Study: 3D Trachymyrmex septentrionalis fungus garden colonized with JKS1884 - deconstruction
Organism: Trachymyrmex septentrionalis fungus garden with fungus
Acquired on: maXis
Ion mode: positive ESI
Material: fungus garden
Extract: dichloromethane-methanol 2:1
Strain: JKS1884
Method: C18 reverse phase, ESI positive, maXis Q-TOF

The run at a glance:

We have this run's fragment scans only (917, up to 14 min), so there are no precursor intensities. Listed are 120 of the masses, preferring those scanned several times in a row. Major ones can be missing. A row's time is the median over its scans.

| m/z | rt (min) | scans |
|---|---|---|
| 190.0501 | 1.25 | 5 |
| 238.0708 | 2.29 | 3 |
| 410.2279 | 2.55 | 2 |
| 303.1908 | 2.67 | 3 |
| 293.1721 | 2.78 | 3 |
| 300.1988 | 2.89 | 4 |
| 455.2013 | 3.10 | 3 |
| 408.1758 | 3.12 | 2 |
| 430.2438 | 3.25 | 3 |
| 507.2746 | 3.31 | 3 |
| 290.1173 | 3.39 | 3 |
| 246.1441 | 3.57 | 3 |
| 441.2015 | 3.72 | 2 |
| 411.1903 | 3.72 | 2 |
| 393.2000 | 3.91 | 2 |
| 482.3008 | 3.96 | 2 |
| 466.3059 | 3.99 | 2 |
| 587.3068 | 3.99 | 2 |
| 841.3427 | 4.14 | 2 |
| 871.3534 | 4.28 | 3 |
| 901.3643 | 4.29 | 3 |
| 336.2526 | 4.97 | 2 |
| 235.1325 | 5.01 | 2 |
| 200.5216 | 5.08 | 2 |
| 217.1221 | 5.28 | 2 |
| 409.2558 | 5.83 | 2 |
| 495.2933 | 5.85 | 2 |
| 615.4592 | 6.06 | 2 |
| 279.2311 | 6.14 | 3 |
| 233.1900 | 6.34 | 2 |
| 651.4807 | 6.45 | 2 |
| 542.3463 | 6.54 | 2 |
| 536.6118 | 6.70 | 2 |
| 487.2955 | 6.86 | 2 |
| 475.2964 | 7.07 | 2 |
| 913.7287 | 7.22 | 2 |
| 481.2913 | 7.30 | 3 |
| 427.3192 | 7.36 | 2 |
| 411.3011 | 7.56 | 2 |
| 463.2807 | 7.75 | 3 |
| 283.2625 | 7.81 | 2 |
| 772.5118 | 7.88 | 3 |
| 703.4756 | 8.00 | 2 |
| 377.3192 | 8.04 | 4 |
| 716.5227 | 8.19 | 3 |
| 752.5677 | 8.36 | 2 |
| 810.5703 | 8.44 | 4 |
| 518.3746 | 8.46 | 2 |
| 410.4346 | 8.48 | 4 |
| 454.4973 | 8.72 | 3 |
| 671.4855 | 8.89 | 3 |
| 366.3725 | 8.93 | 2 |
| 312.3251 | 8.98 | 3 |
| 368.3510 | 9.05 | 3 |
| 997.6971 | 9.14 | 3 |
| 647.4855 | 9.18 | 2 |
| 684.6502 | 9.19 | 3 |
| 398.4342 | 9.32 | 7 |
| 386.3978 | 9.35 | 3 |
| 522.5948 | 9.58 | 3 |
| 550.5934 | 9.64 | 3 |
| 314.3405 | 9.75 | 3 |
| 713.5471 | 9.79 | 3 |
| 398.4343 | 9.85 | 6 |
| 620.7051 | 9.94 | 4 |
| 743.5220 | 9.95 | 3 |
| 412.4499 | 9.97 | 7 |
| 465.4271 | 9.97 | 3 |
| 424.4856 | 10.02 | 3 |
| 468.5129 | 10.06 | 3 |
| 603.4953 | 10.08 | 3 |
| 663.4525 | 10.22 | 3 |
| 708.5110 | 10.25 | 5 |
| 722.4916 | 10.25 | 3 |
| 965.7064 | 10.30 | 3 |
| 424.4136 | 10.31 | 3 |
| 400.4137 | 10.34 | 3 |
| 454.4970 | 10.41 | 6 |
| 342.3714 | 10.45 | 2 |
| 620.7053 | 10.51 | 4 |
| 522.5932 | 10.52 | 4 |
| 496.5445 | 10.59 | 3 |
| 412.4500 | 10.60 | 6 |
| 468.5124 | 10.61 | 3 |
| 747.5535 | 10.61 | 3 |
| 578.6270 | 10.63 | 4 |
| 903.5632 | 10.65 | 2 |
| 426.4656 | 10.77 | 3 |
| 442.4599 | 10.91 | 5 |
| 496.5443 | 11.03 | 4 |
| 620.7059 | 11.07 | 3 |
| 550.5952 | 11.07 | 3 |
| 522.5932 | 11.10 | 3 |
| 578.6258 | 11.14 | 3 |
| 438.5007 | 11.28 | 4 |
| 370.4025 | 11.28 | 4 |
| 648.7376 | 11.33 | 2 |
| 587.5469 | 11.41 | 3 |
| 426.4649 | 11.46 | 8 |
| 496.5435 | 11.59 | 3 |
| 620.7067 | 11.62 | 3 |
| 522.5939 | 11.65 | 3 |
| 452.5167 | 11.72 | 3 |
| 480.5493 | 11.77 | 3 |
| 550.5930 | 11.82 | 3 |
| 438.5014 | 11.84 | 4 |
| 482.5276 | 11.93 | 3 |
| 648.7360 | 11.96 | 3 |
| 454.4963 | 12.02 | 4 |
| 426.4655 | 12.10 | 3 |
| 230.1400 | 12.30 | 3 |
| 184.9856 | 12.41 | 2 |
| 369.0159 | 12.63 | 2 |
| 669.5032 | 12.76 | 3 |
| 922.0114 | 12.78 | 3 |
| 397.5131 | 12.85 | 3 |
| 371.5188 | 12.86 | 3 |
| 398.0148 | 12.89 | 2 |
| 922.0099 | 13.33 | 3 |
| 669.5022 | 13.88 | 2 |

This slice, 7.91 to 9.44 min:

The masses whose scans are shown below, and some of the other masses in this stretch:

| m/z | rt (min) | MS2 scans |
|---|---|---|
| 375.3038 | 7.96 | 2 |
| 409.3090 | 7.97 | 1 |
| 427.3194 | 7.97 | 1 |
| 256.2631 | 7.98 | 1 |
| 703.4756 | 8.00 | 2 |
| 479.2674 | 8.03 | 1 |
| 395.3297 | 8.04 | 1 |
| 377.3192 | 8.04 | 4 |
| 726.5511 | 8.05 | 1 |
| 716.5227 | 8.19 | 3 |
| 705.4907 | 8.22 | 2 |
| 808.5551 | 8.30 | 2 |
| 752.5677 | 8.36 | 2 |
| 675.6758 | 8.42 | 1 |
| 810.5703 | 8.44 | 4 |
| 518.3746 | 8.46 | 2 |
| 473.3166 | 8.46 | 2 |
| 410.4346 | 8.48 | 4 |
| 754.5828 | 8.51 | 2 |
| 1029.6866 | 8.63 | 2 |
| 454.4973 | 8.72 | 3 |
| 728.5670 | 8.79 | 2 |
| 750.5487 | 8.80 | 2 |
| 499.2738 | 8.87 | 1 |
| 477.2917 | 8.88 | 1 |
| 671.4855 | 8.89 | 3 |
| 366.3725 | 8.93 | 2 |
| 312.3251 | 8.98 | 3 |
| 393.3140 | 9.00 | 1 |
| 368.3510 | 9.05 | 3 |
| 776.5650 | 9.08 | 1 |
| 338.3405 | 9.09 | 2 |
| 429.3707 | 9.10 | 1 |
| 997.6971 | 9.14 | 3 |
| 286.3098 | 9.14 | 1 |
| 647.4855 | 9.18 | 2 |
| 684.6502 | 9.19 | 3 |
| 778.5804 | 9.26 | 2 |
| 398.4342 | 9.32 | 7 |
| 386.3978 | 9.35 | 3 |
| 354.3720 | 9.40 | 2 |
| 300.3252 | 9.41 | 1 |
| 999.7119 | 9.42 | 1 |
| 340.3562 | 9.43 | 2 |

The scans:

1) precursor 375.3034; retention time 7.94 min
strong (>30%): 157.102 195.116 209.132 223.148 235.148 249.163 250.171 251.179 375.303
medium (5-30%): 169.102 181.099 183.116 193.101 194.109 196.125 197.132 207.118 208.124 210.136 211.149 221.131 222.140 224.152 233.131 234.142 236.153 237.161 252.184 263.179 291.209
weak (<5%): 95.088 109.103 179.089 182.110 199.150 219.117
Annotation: Small ions: 169.102 C13H13+, 157.102 C12H13+. No confident formula. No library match.

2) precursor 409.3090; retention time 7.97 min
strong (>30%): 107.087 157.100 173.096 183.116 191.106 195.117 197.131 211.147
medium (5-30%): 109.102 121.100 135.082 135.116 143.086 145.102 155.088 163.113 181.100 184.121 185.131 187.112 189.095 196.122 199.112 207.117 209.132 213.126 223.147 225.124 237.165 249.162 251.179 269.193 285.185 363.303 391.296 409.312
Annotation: Tentative composition C28H41O2+. This scan alone may not settle the call.

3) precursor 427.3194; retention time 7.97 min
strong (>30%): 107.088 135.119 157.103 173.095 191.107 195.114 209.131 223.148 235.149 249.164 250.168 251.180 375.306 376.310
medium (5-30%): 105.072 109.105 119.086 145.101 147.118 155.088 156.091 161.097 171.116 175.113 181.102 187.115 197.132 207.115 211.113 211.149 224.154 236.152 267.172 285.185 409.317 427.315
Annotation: The ion is C28H43O3+. This scan alone may not settle the call.

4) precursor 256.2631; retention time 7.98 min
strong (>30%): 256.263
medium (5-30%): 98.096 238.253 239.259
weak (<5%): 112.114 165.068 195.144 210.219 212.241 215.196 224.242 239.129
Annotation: Neutral losses: H2O to 238.253. Fragments: 238.253 C16H32N+, 98.096 C6H12N+. Likely formula C16H33NO ([M+H]+, ion C16H34NO+).
Possible structures for C16H33NO [M+H]+ (probability): 1-(4-methylpiperidin-2-yl)decan-1-ol, CCCCCCCCCC(O)C1CC(C)CCN1: 7% | 1-(azepan-2-yl)decan-1-ol, CCCCCCCCCC(O)C1CCCCCN1: 4% | 1-piperidin-2-ylundecan-1-ol, CCCCCCCCCCC(O)C1CCCCN1: 4% | 1-(6-methylpiperidin-2-yl)decan-1-ol, CCCCCCCCCC(O)C1CCCC(C)N1: 3% | none of these: 82%

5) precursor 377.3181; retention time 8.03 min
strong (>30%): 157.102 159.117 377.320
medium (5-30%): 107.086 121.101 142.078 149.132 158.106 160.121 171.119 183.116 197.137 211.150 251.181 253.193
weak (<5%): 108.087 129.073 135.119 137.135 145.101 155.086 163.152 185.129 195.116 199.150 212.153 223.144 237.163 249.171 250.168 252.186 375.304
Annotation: Peaks explained: 159.117 C12H15+, 157.102 C12H13+, 149.132 C11H17+, 107.086 C8H11+. Tentative composition C28H41+.

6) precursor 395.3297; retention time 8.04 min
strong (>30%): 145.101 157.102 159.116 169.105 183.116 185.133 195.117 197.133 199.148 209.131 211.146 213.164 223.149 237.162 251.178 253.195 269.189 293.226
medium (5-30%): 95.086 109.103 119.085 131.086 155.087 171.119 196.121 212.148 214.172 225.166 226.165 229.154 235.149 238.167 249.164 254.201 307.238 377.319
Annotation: Assigned product ions: 253.195 C19H25+, 199.148 C15H19+, 157.102 C12H13+. The ion is C28H43O+.

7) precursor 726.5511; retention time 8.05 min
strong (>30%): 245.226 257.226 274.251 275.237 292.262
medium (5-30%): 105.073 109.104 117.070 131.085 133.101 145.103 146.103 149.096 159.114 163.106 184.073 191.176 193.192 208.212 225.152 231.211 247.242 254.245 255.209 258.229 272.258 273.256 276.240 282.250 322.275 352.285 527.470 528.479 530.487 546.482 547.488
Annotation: Likely formula C41H75NO9 ([M+H]+, ion C41H76NO9+). Class: Sphingolipids.

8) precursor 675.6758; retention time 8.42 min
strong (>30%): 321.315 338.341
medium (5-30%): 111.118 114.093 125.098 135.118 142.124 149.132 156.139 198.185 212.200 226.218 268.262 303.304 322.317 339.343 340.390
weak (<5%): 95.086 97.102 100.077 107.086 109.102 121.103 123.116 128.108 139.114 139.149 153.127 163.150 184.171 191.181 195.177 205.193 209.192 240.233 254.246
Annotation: The ion is C44H87N2O2+. Class: Fatty Acyls.

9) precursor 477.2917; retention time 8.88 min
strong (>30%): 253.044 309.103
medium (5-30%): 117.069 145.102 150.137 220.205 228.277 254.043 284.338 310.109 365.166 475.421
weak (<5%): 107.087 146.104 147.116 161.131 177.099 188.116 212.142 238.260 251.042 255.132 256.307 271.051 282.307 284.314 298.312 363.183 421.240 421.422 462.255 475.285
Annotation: Small ions: 145.102 C11H13+, 117.069 C9H9+. No confident formula. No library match.

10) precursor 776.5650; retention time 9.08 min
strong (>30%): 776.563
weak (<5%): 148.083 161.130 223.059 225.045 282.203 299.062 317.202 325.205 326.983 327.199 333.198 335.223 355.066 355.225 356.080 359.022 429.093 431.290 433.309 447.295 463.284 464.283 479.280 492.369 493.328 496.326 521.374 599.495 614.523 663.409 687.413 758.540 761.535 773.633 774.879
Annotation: Tentative composition C43H79NNaO9+. This scan alone may not settle the call.

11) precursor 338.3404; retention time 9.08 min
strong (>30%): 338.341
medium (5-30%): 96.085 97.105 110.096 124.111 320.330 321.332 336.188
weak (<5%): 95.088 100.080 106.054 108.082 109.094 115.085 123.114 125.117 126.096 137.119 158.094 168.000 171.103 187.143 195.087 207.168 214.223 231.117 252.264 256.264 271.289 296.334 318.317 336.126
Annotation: Neutral losses: H2O to 320.330. Tentative composition C22H44NO+.

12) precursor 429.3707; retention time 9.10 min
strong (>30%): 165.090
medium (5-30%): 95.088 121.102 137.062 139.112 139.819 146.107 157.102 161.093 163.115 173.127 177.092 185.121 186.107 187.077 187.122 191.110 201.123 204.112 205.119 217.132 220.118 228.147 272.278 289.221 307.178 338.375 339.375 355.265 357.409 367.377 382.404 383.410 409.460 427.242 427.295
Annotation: The ion is C29H49O2+. This scan alone may not settle the call.

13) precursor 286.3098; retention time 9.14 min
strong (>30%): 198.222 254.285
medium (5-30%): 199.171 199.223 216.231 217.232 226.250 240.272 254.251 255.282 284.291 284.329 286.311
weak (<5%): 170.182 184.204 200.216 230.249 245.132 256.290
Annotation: Neutral losses: CH4O to 254.285. Tentative composition C18H40NO+. This scan alone may not settle the call.

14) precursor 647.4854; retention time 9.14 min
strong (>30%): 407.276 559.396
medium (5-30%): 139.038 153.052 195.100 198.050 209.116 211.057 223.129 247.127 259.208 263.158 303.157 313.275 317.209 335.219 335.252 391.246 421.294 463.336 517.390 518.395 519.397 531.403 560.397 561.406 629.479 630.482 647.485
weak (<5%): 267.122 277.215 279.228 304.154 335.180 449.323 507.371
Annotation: Neutral losses: H2O to 629.479. Assigned product ions: 559.396 C32H56NaO6+, 407.276 C22H40NaO5+, 211.057 C8H12NaO5+. Tentative composition C37H68NaO7+.

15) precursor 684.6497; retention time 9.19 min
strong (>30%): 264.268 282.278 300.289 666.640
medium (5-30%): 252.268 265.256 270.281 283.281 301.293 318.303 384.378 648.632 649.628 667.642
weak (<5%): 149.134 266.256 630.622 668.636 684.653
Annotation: Neutral losses: H2O to 666.640, 2 H2O to 648.632. Tentatively the lipid Cer 42:0;O4 (C42H85NO5, [M+H]+).

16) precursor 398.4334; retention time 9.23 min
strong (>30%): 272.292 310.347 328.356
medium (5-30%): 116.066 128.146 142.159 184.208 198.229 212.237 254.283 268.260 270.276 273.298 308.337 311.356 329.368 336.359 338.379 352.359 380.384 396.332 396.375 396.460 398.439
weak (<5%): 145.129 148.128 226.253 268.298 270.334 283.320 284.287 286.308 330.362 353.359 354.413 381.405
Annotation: Tentative composition C26H56NO+. This scan alone may not settle the call.

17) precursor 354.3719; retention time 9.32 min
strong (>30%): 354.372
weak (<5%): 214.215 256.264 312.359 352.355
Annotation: Tentative composition C23H48NO+. This scan alone may not settle the call.

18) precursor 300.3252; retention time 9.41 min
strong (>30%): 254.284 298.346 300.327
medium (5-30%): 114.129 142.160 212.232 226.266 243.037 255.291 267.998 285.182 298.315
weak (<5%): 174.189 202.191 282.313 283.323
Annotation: The ion is C19H42NO+.

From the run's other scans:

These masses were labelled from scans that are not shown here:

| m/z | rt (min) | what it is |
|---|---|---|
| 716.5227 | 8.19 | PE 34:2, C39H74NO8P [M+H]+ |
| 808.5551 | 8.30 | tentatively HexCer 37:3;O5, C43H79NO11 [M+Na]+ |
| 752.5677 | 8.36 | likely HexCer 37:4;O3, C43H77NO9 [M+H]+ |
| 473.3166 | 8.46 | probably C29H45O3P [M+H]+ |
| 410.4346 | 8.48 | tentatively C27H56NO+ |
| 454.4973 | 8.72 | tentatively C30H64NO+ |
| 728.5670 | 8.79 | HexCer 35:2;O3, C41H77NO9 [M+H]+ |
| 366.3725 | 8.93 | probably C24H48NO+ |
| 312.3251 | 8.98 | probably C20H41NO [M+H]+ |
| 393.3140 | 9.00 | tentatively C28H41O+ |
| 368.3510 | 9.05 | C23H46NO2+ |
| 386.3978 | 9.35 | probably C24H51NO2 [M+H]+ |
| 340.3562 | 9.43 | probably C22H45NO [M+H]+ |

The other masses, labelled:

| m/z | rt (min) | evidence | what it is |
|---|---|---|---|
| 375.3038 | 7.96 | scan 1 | unknown |
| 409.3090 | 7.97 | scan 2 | tentatively C28H41O2+ |
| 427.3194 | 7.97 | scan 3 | probably C28H43O3+ |
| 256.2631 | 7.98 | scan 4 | probably C16H33NO [M+H]+ |
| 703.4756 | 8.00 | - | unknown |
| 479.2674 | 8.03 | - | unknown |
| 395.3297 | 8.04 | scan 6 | probably C28H43O+ |
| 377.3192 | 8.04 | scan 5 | tentatively C28H41+ |
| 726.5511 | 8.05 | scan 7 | probably C41H75NO9 [M+H]+ |
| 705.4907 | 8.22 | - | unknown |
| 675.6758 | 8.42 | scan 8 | C44H87N2O2+ |
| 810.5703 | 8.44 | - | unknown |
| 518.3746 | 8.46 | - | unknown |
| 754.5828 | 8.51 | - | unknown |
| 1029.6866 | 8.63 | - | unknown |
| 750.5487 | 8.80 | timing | probably [M+Na]+ of the molecule that gives 728.5670 (HexCer 35:2;O3) |
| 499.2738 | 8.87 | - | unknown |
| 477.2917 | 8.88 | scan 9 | unknown |
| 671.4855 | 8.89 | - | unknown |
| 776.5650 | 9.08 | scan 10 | tentatively C43H79NNaO9+ |
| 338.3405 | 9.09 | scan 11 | tentatively C22H44NO+ |
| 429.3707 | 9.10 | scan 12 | probably C29H49O2+ |
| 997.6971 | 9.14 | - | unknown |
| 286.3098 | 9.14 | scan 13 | tentatively C18H40NO+ |
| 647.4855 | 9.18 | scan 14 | tentatively C37H68NaO7+ |
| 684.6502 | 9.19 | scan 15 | tentatively Cer 42:0;O4, C42H85NO5 [M+H]+ |
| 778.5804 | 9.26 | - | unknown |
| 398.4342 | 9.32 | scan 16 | tentatively C26H56NO+ |
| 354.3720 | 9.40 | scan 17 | tentatively C23H48NO+ |
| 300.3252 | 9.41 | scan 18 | C19H42NO+ |
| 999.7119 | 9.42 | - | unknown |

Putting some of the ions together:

- At 8.79 min, 2 masses probably come from one molecule, HexCer 35:2;O3 (C41H77NO9): 728.5670 [M+H]+ and 750.5487 [M+Na]+.